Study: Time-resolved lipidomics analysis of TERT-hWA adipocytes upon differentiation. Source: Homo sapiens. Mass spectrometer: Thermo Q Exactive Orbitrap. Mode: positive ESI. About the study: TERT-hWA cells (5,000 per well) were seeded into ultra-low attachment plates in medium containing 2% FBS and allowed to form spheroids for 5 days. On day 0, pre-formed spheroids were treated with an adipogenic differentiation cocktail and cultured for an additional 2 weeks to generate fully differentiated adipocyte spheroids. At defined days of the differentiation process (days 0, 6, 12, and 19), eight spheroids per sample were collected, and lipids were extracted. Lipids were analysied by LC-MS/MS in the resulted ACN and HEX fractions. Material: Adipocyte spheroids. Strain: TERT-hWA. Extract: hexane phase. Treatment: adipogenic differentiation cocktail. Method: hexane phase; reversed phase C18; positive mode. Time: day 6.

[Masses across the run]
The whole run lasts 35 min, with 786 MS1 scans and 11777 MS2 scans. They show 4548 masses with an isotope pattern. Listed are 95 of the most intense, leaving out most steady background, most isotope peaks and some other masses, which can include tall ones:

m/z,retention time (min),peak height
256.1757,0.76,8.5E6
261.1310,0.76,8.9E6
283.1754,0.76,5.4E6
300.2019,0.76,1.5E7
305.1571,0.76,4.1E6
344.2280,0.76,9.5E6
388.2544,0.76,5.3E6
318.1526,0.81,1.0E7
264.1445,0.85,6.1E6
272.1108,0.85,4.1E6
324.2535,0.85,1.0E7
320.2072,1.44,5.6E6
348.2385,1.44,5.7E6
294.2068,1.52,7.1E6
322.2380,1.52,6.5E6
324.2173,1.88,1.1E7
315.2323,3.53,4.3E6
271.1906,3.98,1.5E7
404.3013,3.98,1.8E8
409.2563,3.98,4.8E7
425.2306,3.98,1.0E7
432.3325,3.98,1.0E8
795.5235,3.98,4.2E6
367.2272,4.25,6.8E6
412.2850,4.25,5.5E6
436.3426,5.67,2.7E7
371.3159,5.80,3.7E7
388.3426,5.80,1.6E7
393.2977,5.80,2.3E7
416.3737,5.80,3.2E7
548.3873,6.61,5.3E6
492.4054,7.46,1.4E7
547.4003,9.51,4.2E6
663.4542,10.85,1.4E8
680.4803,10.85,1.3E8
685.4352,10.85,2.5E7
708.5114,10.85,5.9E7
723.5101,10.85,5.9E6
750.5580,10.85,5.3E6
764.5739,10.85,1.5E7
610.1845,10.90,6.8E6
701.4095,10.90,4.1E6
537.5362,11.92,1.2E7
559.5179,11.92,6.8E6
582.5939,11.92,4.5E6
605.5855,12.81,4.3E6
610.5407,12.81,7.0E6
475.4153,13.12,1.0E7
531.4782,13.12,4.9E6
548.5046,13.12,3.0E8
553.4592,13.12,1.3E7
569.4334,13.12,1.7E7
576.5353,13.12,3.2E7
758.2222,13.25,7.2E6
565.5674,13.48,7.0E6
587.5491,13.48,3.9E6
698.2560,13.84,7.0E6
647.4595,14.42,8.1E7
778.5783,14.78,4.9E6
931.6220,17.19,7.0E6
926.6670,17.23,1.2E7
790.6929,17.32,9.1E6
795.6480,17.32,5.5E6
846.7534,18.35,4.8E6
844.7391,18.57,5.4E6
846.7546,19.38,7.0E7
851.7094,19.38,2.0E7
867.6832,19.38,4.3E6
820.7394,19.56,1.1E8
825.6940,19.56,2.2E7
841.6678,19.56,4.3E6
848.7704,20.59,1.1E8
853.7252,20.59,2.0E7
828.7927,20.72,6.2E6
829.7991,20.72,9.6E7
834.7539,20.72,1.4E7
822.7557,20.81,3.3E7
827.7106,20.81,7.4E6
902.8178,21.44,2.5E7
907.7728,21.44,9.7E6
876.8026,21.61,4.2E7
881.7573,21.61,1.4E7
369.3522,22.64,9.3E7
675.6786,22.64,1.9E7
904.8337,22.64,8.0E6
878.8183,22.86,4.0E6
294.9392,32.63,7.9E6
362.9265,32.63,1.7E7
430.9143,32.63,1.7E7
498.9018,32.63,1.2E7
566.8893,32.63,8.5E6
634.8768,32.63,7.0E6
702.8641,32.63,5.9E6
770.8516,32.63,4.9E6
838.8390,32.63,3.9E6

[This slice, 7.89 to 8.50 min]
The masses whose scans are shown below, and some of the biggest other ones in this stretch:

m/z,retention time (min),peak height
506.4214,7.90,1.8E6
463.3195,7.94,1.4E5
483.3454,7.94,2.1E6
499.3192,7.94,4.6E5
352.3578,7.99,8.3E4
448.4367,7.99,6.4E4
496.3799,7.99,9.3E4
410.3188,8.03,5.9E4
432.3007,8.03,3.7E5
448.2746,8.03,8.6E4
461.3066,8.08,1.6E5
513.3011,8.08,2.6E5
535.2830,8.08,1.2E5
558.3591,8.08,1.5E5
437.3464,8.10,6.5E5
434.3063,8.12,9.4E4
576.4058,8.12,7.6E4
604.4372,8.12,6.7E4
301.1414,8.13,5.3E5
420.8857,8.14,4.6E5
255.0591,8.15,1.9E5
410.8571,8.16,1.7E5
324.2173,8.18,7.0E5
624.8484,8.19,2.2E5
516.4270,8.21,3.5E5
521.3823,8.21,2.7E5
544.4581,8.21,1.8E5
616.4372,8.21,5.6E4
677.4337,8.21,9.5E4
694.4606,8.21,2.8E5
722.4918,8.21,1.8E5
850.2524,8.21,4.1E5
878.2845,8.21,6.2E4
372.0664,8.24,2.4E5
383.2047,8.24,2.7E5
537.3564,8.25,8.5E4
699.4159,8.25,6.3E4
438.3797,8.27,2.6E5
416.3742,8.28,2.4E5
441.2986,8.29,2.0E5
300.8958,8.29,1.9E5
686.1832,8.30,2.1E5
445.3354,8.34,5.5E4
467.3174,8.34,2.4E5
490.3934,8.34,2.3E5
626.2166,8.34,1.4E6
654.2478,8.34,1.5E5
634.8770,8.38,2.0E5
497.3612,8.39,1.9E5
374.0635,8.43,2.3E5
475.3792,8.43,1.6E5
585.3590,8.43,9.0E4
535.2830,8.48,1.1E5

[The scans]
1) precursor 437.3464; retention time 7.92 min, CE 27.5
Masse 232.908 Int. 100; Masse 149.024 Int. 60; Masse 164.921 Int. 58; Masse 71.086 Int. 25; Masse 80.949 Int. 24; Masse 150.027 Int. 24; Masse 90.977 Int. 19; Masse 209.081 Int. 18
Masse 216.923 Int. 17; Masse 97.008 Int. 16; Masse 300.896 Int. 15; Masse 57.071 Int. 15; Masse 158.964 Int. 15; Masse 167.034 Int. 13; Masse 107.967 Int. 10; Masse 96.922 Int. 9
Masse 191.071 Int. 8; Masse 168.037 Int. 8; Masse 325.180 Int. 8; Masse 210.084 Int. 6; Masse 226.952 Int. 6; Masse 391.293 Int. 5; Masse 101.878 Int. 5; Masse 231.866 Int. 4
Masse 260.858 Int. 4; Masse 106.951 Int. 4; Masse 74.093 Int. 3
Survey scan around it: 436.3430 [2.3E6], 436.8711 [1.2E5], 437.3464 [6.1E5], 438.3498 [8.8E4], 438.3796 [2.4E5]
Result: The ion is C26H46NO4+. The selected precursor is its M+1 isotope peak.

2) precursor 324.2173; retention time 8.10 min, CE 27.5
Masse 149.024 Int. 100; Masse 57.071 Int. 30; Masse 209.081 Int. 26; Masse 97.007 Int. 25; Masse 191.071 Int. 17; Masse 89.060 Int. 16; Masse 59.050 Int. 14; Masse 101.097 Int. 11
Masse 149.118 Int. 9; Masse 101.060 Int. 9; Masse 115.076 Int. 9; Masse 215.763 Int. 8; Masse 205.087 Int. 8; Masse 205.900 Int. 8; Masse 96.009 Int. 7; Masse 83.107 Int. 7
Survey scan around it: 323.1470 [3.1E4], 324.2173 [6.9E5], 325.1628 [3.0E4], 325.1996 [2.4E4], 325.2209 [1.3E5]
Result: Ion C18H30NO4+, likely [M+NH4]+ of C18H26O4; structure open. Class: Benzene and substituted derivatives.
Peak formulas, by exact mass: 57.071 C4H9+ | 59.050 C3H7O+ | 101.060 C5H9O2+ | 101.097 C6H13O+ | 115.076 C6H11O2+ | 149.024 C8H5O3+ | 149.118 C7H17O3+ | 209.081 C11H13O4+
Structure candidates for C18H26O4 [M+NH4]+, most likely first: 0.16 2-O-heptyl 1-O-propyl benzene-1,2-dicarboxylate, CCCCCCCOC(=O)c1ccccc1C(=O)OCCC | 0.06 CCCOC(=O)c1ccccc1C(=O)OC(C(C)C)C(C)C | 0.05 4-O-heptyl 1-O-propyl benzene-1,4-dicarboxylate, CCCCCCCOC(=O)c1ccc(C(=O)OCCC)cc1 | 0.03 3-O-heptyl 1-O-propyl benzene-1,3-dicarboxylate, CCCCCCCOC(=O)c1cccc(C(=O)OCCC)c1 | 0.70 not listed

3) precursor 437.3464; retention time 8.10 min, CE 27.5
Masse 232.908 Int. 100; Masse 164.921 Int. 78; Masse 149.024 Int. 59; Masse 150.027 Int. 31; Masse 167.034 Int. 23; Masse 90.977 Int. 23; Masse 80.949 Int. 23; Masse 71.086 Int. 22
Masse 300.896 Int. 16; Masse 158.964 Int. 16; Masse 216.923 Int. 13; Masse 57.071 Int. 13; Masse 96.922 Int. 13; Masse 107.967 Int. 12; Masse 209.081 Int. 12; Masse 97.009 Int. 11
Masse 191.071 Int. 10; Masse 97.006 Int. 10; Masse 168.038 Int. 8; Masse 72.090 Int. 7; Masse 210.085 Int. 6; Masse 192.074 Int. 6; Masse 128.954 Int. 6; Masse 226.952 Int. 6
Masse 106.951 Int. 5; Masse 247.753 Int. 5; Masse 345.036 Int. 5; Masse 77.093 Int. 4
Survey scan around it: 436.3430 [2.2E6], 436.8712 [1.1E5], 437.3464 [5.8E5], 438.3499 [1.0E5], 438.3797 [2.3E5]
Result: The ion is C26H46NO4+. The selected precursor is its M+1 isotope peak.

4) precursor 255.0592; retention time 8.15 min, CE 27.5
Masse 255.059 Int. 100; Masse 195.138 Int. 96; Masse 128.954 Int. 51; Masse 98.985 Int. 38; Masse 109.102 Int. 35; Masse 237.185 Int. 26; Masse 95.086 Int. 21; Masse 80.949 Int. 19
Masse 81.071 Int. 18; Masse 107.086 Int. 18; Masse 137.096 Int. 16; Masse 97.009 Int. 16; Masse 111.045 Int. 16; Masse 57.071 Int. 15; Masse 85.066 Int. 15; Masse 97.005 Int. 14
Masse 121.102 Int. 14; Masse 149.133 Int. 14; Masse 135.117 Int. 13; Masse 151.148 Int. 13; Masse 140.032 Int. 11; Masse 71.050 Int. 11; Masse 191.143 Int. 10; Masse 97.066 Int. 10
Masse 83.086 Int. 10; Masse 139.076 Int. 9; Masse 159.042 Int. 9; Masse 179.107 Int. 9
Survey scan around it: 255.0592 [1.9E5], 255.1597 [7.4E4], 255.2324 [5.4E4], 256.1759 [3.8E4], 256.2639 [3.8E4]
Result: By mass alone: 71.050 C4H7O+. No confident formula. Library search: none. The spectrum may be mixed.

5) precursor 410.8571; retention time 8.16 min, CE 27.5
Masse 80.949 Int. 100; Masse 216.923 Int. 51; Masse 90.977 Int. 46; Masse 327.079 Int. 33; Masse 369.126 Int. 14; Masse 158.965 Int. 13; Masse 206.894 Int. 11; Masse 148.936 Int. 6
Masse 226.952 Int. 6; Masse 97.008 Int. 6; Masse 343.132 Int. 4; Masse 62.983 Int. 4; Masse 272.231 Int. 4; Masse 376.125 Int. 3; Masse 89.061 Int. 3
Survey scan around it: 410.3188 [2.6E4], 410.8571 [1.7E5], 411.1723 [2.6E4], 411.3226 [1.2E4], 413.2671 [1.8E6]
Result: Reads as salt cluster ion (C4H4O8Cl2Na7+).

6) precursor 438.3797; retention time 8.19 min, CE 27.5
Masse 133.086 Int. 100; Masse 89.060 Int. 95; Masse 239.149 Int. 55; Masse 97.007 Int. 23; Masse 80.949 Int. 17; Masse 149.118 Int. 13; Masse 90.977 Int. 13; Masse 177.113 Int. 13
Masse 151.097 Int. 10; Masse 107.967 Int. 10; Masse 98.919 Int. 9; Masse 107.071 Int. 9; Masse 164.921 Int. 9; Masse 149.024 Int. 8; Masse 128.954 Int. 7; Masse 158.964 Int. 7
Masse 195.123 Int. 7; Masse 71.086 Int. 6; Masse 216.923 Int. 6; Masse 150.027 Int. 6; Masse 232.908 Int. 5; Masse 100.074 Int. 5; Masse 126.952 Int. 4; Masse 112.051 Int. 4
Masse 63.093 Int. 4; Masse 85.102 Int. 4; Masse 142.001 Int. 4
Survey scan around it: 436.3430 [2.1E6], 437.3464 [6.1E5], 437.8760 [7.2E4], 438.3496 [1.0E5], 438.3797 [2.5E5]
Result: Ion C23H52NO6+, likely [M+NH4]+ of C23H48O6; structure open.
Peak formulas, by exact mass: 71.086 C5H11+ | 85.102 C6H13+ | 107.071 C4H11O3+ | 149.118 C7H17O3+ | 151.097 C6H15O4+ | 195.123 C8H19O5+ | 239.149 C10H23O6+

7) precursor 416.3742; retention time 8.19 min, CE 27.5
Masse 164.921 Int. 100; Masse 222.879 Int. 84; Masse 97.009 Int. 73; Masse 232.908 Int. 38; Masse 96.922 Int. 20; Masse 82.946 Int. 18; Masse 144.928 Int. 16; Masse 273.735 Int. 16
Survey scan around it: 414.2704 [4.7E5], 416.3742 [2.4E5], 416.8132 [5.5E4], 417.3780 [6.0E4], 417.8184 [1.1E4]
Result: Best ion formula, uncertain: C24H50NO4+. This scan alone may not settle the call. Some main peaks are unassigned, so the spectrum may be mixed.

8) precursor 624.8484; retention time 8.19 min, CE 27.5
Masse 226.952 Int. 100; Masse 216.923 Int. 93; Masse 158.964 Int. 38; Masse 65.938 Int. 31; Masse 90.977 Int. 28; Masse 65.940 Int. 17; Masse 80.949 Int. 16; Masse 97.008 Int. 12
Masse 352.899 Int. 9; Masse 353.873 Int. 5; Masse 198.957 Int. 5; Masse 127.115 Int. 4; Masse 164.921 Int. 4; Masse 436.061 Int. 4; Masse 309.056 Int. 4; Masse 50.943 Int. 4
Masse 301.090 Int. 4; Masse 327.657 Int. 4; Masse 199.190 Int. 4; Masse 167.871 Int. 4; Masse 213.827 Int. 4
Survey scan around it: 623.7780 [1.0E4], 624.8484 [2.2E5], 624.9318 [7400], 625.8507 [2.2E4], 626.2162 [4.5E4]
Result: Likely inorganic or metal-containing ion.

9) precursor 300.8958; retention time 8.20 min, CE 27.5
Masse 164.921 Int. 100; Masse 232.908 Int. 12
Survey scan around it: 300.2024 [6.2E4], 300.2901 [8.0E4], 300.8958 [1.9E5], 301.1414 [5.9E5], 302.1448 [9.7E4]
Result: Likely inorganic or metal-containing ion. The spectrum may be mixed.

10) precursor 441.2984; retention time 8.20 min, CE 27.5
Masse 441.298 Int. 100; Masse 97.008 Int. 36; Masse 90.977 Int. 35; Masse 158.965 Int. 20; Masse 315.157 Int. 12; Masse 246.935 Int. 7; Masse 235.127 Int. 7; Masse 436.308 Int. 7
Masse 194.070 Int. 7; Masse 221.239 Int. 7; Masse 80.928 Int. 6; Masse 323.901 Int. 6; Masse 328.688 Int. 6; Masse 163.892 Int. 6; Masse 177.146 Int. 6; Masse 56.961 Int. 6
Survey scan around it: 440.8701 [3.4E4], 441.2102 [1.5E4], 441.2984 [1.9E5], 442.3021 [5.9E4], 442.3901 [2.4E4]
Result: The ion is C26H42NaO4+.

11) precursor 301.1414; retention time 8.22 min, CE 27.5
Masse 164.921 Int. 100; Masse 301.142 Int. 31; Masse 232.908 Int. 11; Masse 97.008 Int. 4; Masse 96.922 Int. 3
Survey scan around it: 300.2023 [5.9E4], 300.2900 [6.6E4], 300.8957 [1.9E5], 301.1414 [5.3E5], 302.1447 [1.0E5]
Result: The ion is C16H22NaO4+. This ion alone may not settle the call. Some main peaks are unassigned, so the spectrum may be mixed.

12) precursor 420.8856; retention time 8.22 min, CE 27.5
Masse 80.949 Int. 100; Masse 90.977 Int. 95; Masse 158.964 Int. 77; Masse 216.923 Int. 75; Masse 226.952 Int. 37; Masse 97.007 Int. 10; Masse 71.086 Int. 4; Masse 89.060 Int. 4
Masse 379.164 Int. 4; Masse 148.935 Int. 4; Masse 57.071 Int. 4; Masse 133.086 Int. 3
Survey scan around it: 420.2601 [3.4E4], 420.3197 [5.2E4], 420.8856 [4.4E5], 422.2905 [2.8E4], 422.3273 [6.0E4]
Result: Likely inorganic or metal-containing ion.

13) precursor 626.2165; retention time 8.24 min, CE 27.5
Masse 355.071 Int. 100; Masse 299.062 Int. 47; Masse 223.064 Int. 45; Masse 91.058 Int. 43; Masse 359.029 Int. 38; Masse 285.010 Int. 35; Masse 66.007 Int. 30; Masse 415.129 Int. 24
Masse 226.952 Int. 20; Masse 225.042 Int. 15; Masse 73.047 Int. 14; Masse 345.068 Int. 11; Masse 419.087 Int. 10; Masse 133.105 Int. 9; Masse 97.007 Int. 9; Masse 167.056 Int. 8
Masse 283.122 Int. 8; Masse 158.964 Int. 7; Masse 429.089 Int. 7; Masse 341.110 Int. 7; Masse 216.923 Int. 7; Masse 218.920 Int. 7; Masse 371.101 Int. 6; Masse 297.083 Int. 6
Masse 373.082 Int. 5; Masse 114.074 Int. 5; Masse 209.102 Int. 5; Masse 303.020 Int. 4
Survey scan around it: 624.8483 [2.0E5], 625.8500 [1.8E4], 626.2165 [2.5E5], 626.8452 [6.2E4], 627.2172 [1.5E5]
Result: Likely siloxane background ion.

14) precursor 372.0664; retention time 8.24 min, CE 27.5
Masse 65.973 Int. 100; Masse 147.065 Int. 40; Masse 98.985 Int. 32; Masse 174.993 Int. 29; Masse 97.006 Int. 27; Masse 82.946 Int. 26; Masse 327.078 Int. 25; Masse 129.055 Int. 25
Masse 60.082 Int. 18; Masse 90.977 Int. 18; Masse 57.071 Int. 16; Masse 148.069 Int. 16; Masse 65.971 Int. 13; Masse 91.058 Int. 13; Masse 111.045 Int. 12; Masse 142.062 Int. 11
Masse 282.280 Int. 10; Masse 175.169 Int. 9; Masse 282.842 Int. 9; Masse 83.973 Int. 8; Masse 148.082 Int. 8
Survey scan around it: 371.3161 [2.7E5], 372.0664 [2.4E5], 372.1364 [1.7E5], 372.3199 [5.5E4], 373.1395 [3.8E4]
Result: By mass alone: 129.055 C6H9O3+, 111.045 C6H7O2+. No confident formula. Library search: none. The spectrum may be mixed.

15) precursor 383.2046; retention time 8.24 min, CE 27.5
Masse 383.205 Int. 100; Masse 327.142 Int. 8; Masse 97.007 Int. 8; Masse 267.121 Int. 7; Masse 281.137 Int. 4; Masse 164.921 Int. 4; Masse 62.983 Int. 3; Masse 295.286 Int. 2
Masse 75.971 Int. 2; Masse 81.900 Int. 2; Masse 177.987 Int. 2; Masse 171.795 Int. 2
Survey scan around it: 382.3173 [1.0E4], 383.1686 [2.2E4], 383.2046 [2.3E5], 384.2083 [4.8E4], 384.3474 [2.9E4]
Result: The ion is C18H32NaO7+. This scan alone may not settle the call.

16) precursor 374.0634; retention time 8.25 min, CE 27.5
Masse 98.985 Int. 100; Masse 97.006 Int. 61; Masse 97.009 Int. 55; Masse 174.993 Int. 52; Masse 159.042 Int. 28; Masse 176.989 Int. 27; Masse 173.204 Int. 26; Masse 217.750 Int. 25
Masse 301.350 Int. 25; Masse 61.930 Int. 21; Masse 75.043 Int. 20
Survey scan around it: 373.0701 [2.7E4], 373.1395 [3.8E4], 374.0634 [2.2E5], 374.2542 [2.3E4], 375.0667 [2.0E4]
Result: Likely inorganic or metal-containing ion. This scan alone may not settle the call.

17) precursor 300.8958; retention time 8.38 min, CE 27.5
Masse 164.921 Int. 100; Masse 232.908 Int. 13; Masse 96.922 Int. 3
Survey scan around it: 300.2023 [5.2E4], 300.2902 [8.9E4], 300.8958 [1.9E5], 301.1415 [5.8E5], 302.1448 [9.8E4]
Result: Likely inorganic or metal-containing ion. The spectrum may be mixed.

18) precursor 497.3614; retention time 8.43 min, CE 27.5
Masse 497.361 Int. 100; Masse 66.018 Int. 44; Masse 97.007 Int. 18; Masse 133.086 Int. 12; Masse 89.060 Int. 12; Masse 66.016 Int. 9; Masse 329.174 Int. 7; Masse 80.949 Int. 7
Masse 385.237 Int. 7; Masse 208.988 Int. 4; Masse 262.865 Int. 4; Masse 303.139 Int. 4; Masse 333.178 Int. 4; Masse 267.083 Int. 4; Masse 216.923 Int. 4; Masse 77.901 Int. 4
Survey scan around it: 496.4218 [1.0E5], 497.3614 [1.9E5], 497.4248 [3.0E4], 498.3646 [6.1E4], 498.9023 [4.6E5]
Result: The ion is C30H50NaO4+. This ion alone may not settle the call.

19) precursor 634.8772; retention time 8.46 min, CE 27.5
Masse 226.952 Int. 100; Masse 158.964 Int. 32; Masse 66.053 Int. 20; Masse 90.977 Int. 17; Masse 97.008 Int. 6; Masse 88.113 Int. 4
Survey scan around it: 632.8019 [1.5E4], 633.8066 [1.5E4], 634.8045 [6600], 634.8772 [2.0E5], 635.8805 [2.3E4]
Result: Likely salt cluster ion.

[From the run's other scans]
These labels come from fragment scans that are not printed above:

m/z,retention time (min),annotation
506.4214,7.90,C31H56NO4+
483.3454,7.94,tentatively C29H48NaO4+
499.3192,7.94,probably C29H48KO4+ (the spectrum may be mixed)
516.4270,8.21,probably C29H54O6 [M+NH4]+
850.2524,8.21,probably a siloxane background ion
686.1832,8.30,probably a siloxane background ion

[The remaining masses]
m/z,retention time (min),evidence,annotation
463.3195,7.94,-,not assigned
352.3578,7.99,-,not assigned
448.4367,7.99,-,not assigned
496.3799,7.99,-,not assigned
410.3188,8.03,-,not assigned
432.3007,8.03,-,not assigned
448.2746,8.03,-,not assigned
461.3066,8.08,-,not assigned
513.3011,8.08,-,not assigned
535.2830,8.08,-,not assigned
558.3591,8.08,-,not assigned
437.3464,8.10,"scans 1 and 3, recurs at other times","perhaps an isotope peak of C26H46NO4+ (perhaps background, or a peak's tail)"
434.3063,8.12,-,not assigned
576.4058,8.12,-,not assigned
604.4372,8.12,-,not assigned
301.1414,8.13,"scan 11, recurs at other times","probably C16H22NaO4+ (the spectrum may be mixed) (perhaps background, or a peak's tail)"
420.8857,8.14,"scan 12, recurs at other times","probably an inorganic or metal-containing ion (perhaps background, or a peak's tail)"
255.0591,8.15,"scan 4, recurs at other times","not assigned (perhaps background, or a peak's tail)"
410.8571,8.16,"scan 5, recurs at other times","probably a salt cluster ion (perhaps background, or a peak's tail)"
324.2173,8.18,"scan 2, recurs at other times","probably C18H26O4 [M+NH4]+ (perhaps background, or a peak's tail)"
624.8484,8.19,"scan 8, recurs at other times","probably an inorganic or metal-containing ion (perhaps background, or a peak's tail)"
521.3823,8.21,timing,probably [M+Na]+ of the molecule that gives 516.4270 (C29H54O6)
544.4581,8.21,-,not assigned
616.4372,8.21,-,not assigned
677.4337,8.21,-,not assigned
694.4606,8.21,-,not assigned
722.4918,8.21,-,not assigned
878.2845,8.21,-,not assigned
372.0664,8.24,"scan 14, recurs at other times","not assigned (perhaps background, or a peak's tail)"
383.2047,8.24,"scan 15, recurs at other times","probably C18H32NaO7+ (perhaps background, or a peak's tail)"
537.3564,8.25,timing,probably [M+K]+ of the molecule that gives 516.4270 (C29H54O6)
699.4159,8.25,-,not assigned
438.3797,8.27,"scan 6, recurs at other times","probably C23H48O6 [M+NH4]+ (perhaps background, or a peak's tail)"
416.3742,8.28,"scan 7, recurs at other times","tentatively C24H50NO4+ (the spectrum may be mixed) (perhaps background, or a peak's tail)"
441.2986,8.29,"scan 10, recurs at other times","probably C26H42NaO4+ (perhaps background, or a peak's tail)"
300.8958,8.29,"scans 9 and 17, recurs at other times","probably an inorganic or metal-containing ion (perhaps background, or a peak's tail)"
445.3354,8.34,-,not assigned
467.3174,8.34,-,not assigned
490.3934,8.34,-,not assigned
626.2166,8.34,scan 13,probably a siloxane background ion
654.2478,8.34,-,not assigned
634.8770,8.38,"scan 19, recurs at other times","probably a salt cluster ion (perhaps background, or a peak's tail)"
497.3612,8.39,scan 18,probably C30H50NaO4+
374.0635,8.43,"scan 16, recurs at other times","probably an inorganic or metal-containing ion (perhaps background, or a peak's tail)"
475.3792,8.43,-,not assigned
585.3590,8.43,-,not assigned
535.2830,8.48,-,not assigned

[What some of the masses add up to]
- At 8.21 min, 3 masses probably come from one molecule, C29H54O6: 516.4270 [M+NH4]+, 521.3823 [M+Na]+ and 537.3564 [M+K]+.